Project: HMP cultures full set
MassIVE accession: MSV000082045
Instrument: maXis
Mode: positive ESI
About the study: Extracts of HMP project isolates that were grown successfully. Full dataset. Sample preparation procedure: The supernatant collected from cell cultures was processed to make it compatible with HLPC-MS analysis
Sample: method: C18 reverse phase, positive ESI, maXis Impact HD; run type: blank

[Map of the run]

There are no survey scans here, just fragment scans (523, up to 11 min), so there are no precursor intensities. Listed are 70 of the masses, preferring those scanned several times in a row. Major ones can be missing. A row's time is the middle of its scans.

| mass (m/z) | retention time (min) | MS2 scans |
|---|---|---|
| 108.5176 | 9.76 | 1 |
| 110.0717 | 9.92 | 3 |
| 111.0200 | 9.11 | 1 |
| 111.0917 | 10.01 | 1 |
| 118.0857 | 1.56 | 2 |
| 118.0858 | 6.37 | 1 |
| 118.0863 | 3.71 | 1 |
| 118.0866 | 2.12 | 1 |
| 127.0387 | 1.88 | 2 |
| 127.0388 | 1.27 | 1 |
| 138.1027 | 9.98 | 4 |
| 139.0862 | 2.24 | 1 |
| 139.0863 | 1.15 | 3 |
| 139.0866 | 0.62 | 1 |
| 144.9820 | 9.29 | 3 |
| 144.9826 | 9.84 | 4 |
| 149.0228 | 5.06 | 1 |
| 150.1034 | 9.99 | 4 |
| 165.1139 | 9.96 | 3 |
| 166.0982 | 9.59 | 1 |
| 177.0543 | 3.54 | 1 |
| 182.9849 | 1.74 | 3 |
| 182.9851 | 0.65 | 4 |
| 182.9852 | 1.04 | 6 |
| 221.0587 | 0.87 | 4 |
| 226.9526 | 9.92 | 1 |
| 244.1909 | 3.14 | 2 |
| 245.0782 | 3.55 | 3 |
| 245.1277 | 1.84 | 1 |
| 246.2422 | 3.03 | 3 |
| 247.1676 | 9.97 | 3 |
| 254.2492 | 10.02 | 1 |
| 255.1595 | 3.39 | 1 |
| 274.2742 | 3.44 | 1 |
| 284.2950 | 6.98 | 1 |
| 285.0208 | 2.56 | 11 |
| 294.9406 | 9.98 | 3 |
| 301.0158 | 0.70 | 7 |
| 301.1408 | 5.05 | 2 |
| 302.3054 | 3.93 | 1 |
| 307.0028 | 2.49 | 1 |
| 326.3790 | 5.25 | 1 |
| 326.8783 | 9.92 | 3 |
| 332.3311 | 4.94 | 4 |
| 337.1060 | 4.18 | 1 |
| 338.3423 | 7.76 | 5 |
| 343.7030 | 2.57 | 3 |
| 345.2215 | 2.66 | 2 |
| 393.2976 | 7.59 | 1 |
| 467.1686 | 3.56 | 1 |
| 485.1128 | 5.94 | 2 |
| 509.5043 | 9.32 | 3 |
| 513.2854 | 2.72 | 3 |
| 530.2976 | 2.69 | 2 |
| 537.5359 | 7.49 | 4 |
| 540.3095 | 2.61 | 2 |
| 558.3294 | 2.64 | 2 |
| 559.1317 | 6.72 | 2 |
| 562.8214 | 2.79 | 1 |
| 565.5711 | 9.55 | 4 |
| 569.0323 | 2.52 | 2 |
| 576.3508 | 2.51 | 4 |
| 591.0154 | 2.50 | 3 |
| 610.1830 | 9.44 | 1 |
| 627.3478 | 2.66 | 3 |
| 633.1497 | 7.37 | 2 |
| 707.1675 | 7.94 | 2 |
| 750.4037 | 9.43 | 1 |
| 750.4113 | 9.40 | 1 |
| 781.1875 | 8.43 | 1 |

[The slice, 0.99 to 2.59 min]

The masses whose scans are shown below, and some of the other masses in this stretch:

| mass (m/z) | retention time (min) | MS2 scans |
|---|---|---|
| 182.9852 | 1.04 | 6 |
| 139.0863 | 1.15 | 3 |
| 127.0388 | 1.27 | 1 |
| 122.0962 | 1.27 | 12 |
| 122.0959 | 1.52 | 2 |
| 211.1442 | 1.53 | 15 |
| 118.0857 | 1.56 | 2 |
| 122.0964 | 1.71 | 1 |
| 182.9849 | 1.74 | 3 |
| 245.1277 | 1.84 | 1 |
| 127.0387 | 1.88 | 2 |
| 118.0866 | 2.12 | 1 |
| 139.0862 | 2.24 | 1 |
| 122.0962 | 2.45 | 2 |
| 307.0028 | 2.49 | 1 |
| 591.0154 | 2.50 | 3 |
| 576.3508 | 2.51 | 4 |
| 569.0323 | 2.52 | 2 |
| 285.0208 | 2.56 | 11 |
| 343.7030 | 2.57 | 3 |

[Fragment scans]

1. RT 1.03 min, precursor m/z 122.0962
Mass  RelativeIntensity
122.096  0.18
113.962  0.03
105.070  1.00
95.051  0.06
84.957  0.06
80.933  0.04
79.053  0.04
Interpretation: Best ion formula, uncertain: C8H12N+. A better scan would help confirm this. Estimated probability 0.89.
Assigned peaks:
105.070 = C8H9+ (NH3 lost)
122.096 = precursor

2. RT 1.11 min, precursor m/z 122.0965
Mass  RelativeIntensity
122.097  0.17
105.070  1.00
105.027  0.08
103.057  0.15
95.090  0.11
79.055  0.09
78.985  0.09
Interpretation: Composition C8H12N+; not identified further. A better scan would help confirm this. Estimated probability 0.95.
Assigned peaks:
79.055 = C6H7+ (C2H5N lost)
105.070 = C8H9+ (NH3 lost)
122.097 = precursor

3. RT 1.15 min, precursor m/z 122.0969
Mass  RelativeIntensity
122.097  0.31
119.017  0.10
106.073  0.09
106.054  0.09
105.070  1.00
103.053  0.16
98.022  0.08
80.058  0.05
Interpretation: Composition C8H12N+; not identified further. Estimated probability 0.94. Likely class: Benzene and substituted derivatives. A better scan would help confirm this.
Assigned peaks:
105.070 = C8H9+ (NH3 lost)
122.097 = precursor

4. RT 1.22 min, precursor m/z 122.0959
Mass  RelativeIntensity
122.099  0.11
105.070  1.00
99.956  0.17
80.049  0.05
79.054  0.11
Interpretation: Composition C8H12N+; not identified further. Estimated probability 1.00.
Assigned peaks:
79.054 = C6H7+ (C2H5N lost)
80.049 = C5H6N+ (C3H6 lost)
105.070 = C8H9+ (NH3 lost)

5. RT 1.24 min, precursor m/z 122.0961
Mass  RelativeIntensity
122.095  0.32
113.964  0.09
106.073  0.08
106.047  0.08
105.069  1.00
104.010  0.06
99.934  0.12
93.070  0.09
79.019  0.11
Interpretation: Composition C8H12N+; not identified further. A better scan would help confirm this. Estimated probability 0.98.
Assigned peaks:
93.070 = C7H9+ (CH3N lost)
105.069 = C8H9+ (NH3 lost)
122.095 = precursor

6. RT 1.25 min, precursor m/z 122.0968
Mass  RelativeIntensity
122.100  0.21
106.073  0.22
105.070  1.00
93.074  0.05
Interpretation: Composition C8H12N+; not identified further. Estimated probability 1.00.
Assigned peaks:
105.070 = C8H9+ (NH3 lost)

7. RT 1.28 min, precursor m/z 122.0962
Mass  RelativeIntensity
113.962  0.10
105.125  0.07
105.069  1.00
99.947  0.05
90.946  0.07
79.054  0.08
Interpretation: Composition C8H12N+; not identified further. Estimated probability 1.00. Likely class: Benzene and substituted derivatives.
Assigned peaks:
79.054 = C6H7+ (C2H5N lost)
105.069 = C8H9+ (NH3 lost)

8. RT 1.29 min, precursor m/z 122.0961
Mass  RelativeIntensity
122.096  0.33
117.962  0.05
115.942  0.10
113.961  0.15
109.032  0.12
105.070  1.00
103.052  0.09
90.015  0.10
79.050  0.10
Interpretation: Composition C8H12N+; not identified further. A better scan would help confirm this. Estimated probability 0.98.
Assigned peaks:
105.070 = C8H9+ (NH3 lost)
122.096 = precursor

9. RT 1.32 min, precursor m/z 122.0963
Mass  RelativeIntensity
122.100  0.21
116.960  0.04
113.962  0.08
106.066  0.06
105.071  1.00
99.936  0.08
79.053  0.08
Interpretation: Composition C8H12N+; not identified further. Estimated probability 1.00.
Assigned peaks:
79.053 = C6H7+ (C2H5N lost)
105.071 = C8H9+ (NH3 lost)

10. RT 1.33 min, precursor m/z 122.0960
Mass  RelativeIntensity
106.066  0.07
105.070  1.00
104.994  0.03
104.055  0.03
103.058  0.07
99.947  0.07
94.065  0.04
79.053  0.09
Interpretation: Composition C8H12N+; not identified further. Estimated probability 1.00.
Assigned peaks:
105.070 = C8H9+ (NH3 lost)
106.066 = C7H8N+ (CH4 lost)

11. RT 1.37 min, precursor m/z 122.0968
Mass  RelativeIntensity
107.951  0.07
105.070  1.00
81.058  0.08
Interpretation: Composition C8H12N+; not identified further. Estimated probability 1.00.
Assigned peaks:
105.070 = C8H9+ (NH3 lost)

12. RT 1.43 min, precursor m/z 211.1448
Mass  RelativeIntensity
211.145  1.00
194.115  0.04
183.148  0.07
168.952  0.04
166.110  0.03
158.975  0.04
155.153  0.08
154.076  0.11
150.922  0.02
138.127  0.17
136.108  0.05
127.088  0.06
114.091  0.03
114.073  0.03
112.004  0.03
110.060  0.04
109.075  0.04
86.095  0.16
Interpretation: Cyclo(proline-leucine), CC(C)CC1NC(=O)C2CCCN2C1=O or a close isomer (C11H18N2O2, [M+H]+). Estimated probability 0.95. Likely class: Carboxylic acids and derivatives.
Chance of each structure for C11H18N2O2 [M+H]+:
Cyclo(proline-leucine), CC(C)CC1NC(=O)C2CCCN2C1=O 0.44
CCCCC1NC(=O)C2CCCN2C1=O 0.05
not listed 0.51
Assigned peaks:
86.095 = C5H12N+ (C6H7NO2 lost)
109.075 = C6H9N2+ (C5H10O2 lost)
110.060 = C6H8NO+ (C5H11NO lost)
114.091 = C6H12NO+ (C5H7NO lost)
138.127 = C9H16N+ (C2H3NO2 lost)
155.153 = C9H19N2+ (C2O2 lost)
166.110 = C9H14N2O+•
183.148 = C10H19N2O+ (CO lost)
211.145 = precursor

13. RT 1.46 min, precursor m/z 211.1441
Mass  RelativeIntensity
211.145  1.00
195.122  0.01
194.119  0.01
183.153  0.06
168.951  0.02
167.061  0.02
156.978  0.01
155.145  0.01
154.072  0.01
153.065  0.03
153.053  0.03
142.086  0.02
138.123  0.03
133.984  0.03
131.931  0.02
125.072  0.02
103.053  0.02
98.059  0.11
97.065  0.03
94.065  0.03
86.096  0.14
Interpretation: Composition C11H19N2O2+; not identified further. Estimated probability 0.98.
Chance of each structure for C11H18N2O2 [M+H]+:
Cyclo(proline-leucine), CC(C)CC1NC(=O)C2CCCN2C1=O 0.12
CCCCC1NC(=O)C2CCCN2C1=O 0.08
not listed 0.80
Assigned peaks:
86.096 = C5H12N+ (C6H7NO2 lost)
94.065 = C6H8N+ (C5H11NO2 lost)
97.065 = C6H9O+ (C5H10N2O lost)
98.059 = C5H8NO+ (C6H11NO lost)
103.053 = C8H7+
125.072 = C6H9N2O+ (C5H10O lost)
142.086 = C7H12NO2+ (C4H7N lost)
153.065 = C7H9N2O2+ (C4H10 lost)
154.072 = C7H10N2O2+•
211.145 = precursor

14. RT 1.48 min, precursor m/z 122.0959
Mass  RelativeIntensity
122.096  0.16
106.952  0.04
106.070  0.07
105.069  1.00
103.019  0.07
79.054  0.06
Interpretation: Composition C8H12N+; not identified further. Estimated probability 1.00.
Assigned peaks:
79.054 = C6H7+ (C2H5N lost)
105.069 = C8H9+ (NH3 lost)
122.096 = precursor

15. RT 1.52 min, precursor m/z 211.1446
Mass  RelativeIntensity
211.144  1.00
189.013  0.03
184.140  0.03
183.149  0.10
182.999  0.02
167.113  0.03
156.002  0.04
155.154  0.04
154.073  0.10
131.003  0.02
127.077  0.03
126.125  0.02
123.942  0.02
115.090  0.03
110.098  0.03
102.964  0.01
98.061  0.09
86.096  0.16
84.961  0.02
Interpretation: Composition C11H19N2O2+; not identified further. Estimated probability 0.95.
Chance of each structure for C11H18N2O2 [M+H]+:
Cyclo(proline-leucine), CC(C)CC1NC(=O)C2CCCN2C1=O 0.13
CCCCC1NC(=O)C2CCCN2C1=O 0.05
not listed 0.82
Assigned peaks:
86.096 = C5H12N+ (C6H7NO2 lost)
98.061 = C5H8NO+ (C6H11NO lost)
154.073 = C7H10N2O2+•
155.154 = C9H19N2+ (C2O2 lost)
183.149 = C10H19N2O+ (CO lost)
211.144 = precursor

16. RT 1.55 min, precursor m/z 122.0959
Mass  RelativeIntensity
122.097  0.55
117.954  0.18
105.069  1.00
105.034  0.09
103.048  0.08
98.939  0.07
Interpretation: Composition C8H12N+; not identified further. Estimated probability 1.00.
Assigned peaks:
105.069 = C8H9+ (NH3 lost)
122.097 = precursor

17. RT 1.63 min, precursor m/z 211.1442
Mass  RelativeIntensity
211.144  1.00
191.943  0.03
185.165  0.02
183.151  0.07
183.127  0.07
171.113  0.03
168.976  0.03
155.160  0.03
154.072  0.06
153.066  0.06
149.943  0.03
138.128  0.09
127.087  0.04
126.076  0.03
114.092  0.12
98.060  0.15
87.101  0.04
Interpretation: Cyclo(proline-leucine), CC(C)CC1NC(=O)C2CCCN2C1=O or a close isomer (C11H18N2O2, [M+H]+). Estimated probability 1.00.
Chance of each structure for C11H18N2O2 [M+H]+:
Cyclo(proline-leucine), CC(C)CC1NC(=O)C2CCCN2C1=O 0.44
CCCCC1NC(=O)C2CCCN2C1=O 0.06
not listed 0.50
Assigned peaks:
98.060 = C5H8NO+ (C6H11NO lost)
114.092 = C6H12NO+ (C5H7NO lost)
127.087 = C6H11N2O+ (C5H8O lost)
138.128 = C9H16N+ (C2H3NO2 lost)
153.066 = C7H9N2O2+ (C4H10 lost)
154.072 = C7H10N2O2+•
171.113 = C8H15N2O2+ (C3H4 lost)
211.144 = precursor

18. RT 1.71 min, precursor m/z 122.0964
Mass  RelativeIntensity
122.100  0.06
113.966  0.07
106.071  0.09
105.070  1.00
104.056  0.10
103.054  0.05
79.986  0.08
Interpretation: Composition C8H12N+; not identified further. Estimated probability 1.00.
Assigned peaks:
105.070 = C8H9+ (NH3 lost)

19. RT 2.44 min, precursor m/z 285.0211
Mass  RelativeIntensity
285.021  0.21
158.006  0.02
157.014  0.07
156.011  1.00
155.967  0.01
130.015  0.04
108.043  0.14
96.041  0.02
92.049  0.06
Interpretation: C10H9ClN4O2S, seen as [M+H]+; assigned to Sulfachloropyridazine, Nc1ccc(S(=O)(=O)Nc2ccc(Cl)nn2)cc1. Estimated probability 0.91. Likely class: Benzene and substituted derivatives.
Chance of each structure for C10H9ClN4O2S [M+H]+:
Sulfachloropyridazine, Nc1ccc(S(=O)(=O)Nc2ccc(Cl)nn2)cc1 0.91
Sulfaclozine, Nc1ccc(S(=O)(=O)Nc2cncc(Cl)n2)cc1 0.04
not listed 0.05
Assigned peaks:
92.049 = C6H6N+ from *c1ccc(N)cc1
156.011 = C6H6NO2S+ from *S(=O)(=O)c1ccc(N)cc1
285.021 = precursor

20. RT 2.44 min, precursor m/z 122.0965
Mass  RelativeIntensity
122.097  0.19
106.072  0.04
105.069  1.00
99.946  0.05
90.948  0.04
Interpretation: Composition C8H12N+; not identified further. Estimated probability 1.00. Likely class: Benzene and substituted derivatives.
Assigned peaks:
105.069 = C8H9+ (NH3 lost)
122.097 = precursor

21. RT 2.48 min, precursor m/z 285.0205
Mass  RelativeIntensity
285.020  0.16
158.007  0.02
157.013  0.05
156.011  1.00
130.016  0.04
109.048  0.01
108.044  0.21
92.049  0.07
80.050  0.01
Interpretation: C10H9ClN4O2S, seen as [M+H]+; assigned to Sulfachloropyridazine, Nc1ccc(S(=O)(=O)Nc2ccc(Cl)nn2)cc1. Estimated probability 0.91. Likely class: Benzene and substituted derivatives.
Chance of each structure for C10H9ClN4O2S [M+H]+:
Sulfachloropyridazine, Nc1ccc(S(=O)(=O)Nc2ccc(Cl)nn2)cc1 0.91
Sulfaclozine, Nc1ccc(S(=O)(=O)Nc2cncc(Cl)n2)cc1 0.04
not listed 0.05
Assigned peaks:
92.049 = C6H6N+ from *c1ccc(N)cc1
108.044 = C6H6NO+ (C4H4ClN3OS lost)
156.011 = C6H6NO2S+ from *S(=O)(=O)c1ccc(N)cc1
285.020 = precursor

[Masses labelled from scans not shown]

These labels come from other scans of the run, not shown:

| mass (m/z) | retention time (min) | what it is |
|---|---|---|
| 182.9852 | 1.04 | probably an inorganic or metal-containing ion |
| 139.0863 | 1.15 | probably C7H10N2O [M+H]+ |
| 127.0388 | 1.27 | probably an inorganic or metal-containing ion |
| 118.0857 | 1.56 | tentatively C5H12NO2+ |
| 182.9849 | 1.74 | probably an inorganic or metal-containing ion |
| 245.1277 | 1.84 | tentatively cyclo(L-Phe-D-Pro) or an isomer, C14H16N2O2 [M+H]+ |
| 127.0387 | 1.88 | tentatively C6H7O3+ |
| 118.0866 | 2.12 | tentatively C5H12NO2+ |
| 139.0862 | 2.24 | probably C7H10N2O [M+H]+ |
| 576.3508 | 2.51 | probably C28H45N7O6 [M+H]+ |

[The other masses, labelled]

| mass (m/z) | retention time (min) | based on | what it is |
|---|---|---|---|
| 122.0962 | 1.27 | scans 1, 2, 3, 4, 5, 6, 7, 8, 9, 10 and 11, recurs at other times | tentatively C8H12N+ (perhaps background, or a peak's tail) |
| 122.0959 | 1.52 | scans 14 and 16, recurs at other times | C8H12N+ (perhaps background, or a peak's tail) |
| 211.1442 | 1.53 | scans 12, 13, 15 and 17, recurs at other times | Cyclo(proline-leucine) or an isomer, C11H18N2O2 [M+H]+ (perhaps background, or a peak's tail) |
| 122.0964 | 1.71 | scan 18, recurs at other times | C8H12N+ (perhaps background, or a peak's tail) |
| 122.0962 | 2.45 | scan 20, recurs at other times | C8H12N+ (perhaps background, or a peak's tail) |
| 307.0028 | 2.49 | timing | probably [M+Na]+ of the molecule that gives 285.0208 (Sulfachloropyridazine), often an added standard |
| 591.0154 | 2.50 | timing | probably [2M+Na]+ of the molecule that gives 285.0208 (Sulfachloropyridazine), often an added standard |
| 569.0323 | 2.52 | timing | probably [2M+H]+ of the molecule that gives 285.0208 (Sulfachloropyridazine), often an added standard |
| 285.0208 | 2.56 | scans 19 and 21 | Sulfachloropyridazine, C10H9ClN4O2S [M+H]+, often an added standard |
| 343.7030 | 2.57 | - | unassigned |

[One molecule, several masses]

- At 2.56 min, 4 masses probably come from one molecule, Sulfachloropyridazine (C10H9ClN4O2S), often an added standard: 285.0208 [M+H]+, 307.0028 [M+Na]+, 569.0323 [2M+H]+ and 591.0154 [2M+Na]+.